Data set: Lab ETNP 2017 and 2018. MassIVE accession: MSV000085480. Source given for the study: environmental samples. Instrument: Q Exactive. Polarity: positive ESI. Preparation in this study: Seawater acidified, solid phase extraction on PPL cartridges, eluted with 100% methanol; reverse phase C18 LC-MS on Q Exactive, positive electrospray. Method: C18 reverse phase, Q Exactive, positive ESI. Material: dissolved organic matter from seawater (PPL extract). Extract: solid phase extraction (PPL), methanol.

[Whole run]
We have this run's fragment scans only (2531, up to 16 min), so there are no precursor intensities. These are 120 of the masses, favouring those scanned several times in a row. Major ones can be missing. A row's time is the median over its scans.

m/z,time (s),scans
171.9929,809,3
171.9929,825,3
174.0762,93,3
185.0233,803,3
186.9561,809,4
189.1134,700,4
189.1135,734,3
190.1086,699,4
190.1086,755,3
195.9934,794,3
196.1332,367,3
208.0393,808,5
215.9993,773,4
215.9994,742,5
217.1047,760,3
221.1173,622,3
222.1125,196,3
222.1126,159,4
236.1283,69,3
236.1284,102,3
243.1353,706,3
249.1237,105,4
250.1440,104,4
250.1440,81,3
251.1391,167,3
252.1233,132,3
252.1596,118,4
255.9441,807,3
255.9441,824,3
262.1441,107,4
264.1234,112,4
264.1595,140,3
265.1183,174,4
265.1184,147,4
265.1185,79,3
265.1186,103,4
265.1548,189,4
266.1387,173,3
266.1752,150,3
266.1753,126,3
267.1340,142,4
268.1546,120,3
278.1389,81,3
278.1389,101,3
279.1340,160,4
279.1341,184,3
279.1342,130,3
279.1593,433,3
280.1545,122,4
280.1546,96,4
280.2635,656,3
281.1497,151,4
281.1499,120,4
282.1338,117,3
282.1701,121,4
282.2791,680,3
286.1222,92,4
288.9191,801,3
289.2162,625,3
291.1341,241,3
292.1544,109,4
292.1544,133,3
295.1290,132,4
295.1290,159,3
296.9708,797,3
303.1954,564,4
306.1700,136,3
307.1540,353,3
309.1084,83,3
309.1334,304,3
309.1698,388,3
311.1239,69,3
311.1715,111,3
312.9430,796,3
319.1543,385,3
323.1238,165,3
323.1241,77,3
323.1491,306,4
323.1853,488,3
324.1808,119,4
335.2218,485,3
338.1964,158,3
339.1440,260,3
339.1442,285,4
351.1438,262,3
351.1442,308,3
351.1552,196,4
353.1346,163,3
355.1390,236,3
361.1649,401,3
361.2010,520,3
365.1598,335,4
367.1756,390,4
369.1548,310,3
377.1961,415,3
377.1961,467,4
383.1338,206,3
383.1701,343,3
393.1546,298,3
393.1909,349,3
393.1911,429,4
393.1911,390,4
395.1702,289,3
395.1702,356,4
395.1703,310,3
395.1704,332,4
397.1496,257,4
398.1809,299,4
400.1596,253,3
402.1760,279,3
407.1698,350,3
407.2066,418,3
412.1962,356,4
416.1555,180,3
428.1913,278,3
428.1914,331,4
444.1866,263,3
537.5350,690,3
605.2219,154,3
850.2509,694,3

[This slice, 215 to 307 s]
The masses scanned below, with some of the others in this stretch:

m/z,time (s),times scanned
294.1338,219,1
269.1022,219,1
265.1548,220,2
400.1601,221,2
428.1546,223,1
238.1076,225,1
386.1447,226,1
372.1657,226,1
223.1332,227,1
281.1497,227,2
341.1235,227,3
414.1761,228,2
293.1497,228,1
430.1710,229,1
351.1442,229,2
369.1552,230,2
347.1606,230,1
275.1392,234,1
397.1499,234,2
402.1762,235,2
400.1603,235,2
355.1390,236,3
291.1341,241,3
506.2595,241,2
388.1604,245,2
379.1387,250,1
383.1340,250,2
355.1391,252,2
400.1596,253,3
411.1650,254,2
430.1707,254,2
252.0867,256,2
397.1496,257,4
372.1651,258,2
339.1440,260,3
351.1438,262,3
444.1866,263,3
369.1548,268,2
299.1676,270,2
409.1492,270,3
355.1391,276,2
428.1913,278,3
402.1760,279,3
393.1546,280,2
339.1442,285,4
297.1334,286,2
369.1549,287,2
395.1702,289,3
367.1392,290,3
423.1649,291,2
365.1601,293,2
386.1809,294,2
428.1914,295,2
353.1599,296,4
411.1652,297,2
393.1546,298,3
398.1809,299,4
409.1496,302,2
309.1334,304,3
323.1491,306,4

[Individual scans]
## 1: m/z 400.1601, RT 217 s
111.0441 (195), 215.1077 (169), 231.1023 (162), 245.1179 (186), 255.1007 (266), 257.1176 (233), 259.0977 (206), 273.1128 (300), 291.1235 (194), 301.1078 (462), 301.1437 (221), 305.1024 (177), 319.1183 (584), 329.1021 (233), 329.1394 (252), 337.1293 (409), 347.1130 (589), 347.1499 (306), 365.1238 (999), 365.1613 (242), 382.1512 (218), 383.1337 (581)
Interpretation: Ion formula C18H26NO9+; adduct and structure open. (p = 1.00)

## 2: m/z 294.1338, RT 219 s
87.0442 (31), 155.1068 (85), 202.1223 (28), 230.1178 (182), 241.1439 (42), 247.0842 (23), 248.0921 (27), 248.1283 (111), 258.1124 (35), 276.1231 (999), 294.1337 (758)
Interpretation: Likely formula C15H19NO5 ([M+H]+, ion C15H20NO5+). (p = 0.88)

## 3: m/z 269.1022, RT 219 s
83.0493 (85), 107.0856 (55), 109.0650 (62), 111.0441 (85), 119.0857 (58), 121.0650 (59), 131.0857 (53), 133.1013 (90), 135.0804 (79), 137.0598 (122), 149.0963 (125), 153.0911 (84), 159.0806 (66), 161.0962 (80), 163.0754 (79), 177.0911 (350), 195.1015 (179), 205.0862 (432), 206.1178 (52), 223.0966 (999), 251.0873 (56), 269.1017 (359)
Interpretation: Likely formula C13H16O6 ([M+H]+, ion C13H17O6+). (p = 0.88)

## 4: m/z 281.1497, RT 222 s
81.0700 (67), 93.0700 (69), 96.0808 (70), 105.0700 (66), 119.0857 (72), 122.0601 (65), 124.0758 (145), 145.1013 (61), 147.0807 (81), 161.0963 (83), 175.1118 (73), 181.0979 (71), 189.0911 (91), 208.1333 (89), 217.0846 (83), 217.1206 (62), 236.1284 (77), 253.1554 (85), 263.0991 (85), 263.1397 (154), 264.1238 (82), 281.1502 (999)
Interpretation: Ion formula C14H21N2O4+; adduct and structure open. (p = 0.91)

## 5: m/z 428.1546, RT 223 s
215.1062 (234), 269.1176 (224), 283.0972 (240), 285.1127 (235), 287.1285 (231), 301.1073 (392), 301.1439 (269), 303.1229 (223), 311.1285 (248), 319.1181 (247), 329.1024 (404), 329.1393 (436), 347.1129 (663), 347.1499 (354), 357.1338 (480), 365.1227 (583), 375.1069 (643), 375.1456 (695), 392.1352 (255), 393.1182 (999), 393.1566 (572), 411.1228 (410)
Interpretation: Ion formula C19H26NO10+; adduct and structure open. (p = 0.99)

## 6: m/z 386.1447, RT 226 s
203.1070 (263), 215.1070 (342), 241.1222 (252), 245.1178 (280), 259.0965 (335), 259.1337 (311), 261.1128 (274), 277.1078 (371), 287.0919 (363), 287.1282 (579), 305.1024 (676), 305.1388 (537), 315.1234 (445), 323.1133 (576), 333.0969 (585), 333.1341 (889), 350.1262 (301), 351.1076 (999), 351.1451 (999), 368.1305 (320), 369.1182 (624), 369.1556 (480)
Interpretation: Likely formula C17H20O9 ([M+NH4]+, ion C17H24NO9+). (p = 0.95)

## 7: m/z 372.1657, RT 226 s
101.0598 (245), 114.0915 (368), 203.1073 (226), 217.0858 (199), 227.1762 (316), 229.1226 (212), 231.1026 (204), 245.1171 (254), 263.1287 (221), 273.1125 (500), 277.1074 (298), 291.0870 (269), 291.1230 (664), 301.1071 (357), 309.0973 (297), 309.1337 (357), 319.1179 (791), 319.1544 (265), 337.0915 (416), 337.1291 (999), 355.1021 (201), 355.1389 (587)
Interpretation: Ion formula C17H26NO8+; adduct and structure open. (p = 1.00)

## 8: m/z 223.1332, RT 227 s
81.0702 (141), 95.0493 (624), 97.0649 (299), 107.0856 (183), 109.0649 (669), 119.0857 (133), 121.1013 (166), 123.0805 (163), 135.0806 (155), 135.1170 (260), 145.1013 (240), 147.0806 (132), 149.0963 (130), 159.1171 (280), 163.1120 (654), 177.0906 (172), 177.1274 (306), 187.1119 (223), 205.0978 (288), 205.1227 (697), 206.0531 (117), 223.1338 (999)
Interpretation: Ion formula C13H19O3+; adduct and structure open. (p = 1.00)

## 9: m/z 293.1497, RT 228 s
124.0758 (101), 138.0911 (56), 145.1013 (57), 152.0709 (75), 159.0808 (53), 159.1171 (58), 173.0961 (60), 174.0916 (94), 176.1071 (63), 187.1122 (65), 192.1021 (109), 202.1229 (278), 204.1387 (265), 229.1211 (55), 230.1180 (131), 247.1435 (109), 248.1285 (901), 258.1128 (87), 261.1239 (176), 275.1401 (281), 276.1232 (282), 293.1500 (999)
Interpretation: Ion formula C15H21N2O4+; adduct and structure open. (p = 0.98).
Chance of each structure for C15H20N2O4 [M+H]+: Bripiodionen, CC(C)C1OC(=C2C(=O)C(CC(N)=O)N=C2O)C=CC1C (0.16) | Epiderstatin, CC1CC(C)C(O)=NC1=CC(=O)CC1CC(=O)N=C(O)C1 (0.13) | CC1CC(C)C(O)=C(C(=N)CC2CC(=O)NC(=O)C2)C1=O (0.04) | something else (0.67)

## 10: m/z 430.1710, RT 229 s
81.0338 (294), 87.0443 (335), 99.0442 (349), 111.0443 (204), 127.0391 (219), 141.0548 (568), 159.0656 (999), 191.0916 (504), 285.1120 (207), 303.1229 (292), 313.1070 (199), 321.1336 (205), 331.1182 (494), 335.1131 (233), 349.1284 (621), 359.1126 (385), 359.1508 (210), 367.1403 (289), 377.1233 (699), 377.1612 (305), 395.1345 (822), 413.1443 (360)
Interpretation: Likely formula C19H24O10 ([M+NH4]+, ion C19H28NO10+). (p = 0.95)

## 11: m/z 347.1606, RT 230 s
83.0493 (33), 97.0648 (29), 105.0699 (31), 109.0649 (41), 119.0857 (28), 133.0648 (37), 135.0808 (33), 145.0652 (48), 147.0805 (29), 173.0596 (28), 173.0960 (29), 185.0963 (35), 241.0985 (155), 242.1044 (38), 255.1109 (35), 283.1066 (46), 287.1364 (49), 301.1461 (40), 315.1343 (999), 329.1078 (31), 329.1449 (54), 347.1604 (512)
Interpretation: Likely formula C18H22N2O5 ([M+H]+, ion C18H23N2O5+). (p = 0.91)

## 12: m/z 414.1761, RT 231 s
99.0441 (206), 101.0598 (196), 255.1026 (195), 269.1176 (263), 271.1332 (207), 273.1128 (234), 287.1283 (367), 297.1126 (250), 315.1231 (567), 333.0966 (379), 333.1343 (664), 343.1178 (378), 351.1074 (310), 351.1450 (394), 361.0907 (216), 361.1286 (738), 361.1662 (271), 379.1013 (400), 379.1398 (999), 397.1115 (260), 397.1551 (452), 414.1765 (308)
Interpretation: Likely formula C19H24O9 ([M+NH4]+, ion C19H28NO9+). (p = 0.96)

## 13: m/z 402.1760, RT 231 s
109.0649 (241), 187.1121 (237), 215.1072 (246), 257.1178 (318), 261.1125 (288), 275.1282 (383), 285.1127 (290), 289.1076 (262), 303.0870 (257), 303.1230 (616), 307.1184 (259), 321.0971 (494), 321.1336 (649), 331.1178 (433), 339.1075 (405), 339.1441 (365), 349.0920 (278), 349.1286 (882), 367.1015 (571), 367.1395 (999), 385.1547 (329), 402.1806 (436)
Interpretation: Likely formula C18H24O9 ([M+NH4]+, ion C18H28NO9+). (p = 0.97)

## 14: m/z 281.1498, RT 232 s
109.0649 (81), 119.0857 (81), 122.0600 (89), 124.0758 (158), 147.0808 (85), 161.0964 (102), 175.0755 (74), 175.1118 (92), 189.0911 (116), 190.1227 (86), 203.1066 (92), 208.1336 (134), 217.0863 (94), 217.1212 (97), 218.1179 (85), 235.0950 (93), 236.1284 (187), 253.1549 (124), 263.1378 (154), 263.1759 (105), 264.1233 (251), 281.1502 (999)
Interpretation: Ion formula C14H21N2O4+; adduct and structure open. (p = 0.91)

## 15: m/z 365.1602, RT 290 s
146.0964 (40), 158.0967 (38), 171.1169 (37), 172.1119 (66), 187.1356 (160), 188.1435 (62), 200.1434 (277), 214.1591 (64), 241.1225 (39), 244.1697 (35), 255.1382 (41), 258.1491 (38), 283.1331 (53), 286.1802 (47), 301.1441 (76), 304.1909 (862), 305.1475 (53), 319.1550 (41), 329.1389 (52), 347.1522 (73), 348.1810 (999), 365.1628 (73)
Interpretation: Likely formula C19H24O7 ([M+H]+, ion C19H25O7+). Some main peaks are unassigned, so the spectrum may be mixed.

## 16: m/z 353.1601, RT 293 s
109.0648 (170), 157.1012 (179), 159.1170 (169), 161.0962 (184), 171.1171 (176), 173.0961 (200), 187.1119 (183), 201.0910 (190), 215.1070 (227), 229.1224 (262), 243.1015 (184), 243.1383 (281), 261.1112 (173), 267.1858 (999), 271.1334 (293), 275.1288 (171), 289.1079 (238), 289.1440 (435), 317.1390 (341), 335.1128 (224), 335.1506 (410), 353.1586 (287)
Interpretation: Likely formula C18H24O7 ([M+H]+, ion C18H25O7+). (p = 0.94)

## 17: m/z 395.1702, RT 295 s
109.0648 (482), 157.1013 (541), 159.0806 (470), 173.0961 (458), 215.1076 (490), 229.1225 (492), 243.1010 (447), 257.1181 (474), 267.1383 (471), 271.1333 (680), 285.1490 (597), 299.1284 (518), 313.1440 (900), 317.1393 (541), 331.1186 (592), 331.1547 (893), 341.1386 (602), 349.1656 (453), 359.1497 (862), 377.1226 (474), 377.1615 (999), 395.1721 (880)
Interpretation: Likely formula C20H26O8 ([M+H]+, ion C20H27O8+). (p = 0.96) Likely class: Prenol lipids.

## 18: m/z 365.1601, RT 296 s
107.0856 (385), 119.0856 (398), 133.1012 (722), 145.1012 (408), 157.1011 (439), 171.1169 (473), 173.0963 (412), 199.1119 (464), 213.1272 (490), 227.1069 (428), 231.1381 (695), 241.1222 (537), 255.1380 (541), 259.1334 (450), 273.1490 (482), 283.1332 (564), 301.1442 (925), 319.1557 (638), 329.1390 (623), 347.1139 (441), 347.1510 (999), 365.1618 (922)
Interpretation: Likely formula C19H24O7 ([M+H]+, ion C19H25O7+). (p = 0.89)

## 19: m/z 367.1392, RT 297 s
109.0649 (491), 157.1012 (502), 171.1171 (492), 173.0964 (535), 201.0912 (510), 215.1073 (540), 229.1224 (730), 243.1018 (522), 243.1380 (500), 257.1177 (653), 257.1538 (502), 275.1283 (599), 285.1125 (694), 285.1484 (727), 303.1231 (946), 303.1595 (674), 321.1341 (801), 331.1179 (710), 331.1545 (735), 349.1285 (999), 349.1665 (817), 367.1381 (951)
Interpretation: Likely formula C18H22O8 ([M+H]+, ion C18H23O8+). (p = 0.83).
Chance of each structure for C18H22O8 [M+H]+: CC(O)C1OC(=O)CC2=C1C(O)C1OC(=O)C3(C)C(O)C4OC4C2(C)C13 (0.10) | CC(O)c1oc(=O)cc2c1CC1OC(=O)C3(C)C(O)C(O)C(O)C2(C)C13 (in silico) (0.05) | CC(O)C1OC(=O)C(O)C2=C1C(O)C1OC(=O)C3(C)CC4OC4C2(C)C13 (in silico) (0.03) | something else (0.82)

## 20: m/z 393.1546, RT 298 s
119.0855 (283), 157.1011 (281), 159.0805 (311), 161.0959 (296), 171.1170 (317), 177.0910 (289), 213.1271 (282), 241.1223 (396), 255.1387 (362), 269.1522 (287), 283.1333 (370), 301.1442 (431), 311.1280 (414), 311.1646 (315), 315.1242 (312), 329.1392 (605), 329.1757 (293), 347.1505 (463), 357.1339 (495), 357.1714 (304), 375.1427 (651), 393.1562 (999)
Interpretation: Ion formula C20H25O8+; adduct and structure open. (p = 1.00)

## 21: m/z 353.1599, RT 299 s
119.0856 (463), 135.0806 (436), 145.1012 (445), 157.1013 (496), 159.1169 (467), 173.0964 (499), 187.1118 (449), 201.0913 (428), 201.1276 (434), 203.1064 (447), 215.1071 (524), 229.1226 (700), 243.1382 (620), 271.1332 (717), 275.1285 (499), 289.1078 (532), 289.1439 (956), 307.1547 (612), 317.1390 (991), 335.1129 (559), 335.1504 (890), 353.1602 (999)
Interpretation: Likely formula C18H24O7 ([M+H]+, ion C18H25O7+). (p = 0.83).
Chance of each structure for C18H24O7 [M+H]+: CC1C(=O)OC2CC34C5CC(C(C)(C)C)C3C(O)OC4(C(=O)O5)C21O (0.08) | CC(O)C1OC(=O)CC2C1CC1OC(=O)C3(C)C(O)C4OC4C2(C)C13 (in silico) (0.07) | C=C(C)C1C2OC(=O)C1C1(O)C3OC3C3(CCC(C)(O)O3)C1(C)C2O (0.04) | something else (0.81)

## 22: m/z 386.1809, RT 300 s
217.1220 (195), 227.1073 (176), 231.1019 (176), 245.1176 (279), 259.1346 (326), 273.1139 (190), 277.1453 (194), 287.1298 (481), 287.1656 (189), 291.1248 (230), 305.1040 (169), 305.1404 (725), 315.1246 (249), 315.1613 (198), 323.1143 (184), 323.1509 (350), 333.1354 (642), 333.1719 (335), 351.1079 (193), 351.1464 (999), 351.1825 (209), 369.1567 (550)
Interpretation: Ion formula C18H28NO8+; adduct and structure open. This scan alone may not settle the call.

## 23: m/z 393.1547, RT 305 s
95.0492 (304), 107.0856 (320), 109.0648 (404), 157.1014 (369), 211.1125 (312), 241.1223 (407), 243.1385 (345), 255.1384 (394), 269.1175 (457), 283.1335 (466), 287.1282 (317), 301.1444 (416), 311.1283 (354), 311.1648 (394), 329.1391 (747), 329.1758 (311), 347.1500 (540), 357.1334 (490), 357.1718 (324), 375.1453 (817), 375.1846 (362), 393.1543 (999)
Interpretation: Ion formula C20H25O8+; adduct and structure open. (p = 1.00)

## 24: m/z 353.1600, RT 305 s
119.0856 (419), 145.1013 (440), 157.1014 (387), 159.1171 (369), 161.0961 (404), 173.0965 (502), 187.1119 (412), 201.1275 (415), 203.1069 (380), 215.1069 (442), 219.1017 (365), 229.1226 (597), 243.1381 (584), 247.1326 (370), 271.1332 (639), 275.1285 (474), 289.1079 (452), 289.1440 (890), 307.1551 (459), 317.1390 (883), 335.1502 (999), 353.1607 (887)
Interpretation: Likely formula C18H24O7 ([M+H]+, ion C18H25O7+). (p = 0.92)

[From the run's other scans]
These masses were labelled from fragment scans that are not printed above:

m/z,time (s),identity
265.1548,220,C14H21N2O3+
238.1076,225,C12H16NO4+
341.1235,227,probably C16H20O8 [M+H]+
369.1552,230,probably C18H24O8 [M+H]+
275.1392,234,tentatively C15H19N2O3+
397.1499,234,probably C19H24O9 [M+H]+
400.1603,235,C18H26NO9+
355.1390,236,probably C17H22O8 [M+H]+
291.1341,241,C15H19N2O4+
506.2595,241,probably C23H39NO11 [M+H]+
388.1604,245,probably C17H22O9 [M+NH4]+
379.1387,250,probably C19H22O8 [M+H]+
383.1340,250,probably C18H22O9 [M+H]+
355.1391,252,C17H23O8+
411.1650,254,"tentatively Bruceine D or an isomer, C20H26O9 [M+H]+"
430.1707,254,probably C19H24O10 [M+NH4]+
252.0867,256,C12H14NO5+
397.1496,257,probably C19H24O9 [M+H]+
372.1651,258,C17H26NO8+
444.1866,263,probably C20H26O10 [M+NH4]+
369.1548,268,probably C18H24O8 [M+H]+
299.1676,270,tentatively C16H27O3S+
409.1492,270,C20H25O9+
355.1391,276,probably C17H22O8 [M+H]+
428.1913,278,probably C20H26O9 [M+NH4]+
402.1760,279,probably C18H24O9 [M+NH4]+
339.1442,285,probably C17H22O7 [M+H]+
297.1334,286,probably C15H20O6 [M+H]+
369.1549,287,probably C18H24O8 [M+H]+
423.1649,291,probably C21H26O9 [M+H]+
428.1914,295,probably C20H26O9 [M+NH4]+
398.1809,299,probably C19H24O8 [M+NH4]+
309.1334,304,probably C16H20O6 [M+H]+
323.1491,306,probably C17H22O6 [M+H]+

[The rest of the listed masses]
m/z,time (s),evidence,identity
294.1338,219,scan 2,probably C15H19NO5 [M+H]+
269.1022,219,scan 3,probably C13H16O6 [M+H]+
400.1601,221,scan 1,C18H26NO9+
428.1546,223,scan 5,C19H26NO10+
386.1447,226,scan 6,probably C17H20O9 [M+NH4]+
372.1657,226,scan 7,C17H26NO8+
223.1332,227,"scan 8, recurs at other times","C13H19O3+ (perhaps background, or a peak's tail)"
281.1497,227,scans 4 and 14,C14H21N2O4+
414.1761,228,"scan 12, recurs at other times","probably C19H24O9 [M+NH4]+ (perhaps background, or a peak's tail)"
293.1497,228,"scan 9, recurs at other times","C15H21N2O4+ (perhaps background, or a peak's tail)"
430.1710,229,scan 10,probably C19H24O10 [M+NH4]+
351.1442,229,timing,probably [M+H-H2O]+ of the molecule that gives 369.1552 (C18H24O8)
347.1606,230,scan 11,probably C18H22N2O5 [M+H]+
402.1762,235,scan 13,probably C18H24O9 [M+NH4]+
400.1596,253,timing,probably [M+NH4]+ of the molecule that gives 383.1340 (C18H22O9)
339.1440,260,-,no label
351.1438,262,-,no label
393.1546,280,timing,probably [M+H-H2O]+ of the molecule that gives 428.1913 (C20H26O9)
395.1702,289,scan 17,probably C20H26O8 [M+H]+
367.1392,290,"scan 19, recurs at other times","probably C18H22O8 [M+H]+ (perhaps background, or a peak's tail)"
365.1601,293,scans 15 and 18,probably C19H24O7 [M+H]+ (the spectrum may be mixed)
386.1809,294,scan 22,probably C18H28NO8+
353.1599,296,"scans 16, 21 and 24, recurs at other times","probably C18H24O7 [M+H]+ (perhaps background, or a peak's tail)"
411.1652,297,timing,probably [M+H]+ of the molecule that gives 428.1914 (C20H26O9)
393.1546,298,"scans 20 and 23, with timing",probably [M+H-H2O]+ of the molecule that gives 428.1914 (C20H26O9)
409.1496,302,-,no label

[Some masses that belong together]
- At 230 s, 2 masses probably come from one molecule, C18H24O8: 369.1552 [M+H]+ and 351.1442 [M+H-H2O]+.
- At 250 s, 2 masses probably come from one molecule, C18H22O9: 383.1340 [M+H]+ and 400.1596 [M+NH4]+.
- At 278 s, 2 masses probably come from one molecule, C20H26O9: 428.1913 [M+NH4]+ and 393.1546 [M+H-H2O]+.
- At 295 s, 3 masses probably come from one molecule, C20H26O9: 428.1914 [M+NH4]+, 411.1652 [M+H]+ and 393.1546 [M+H-H2O]+.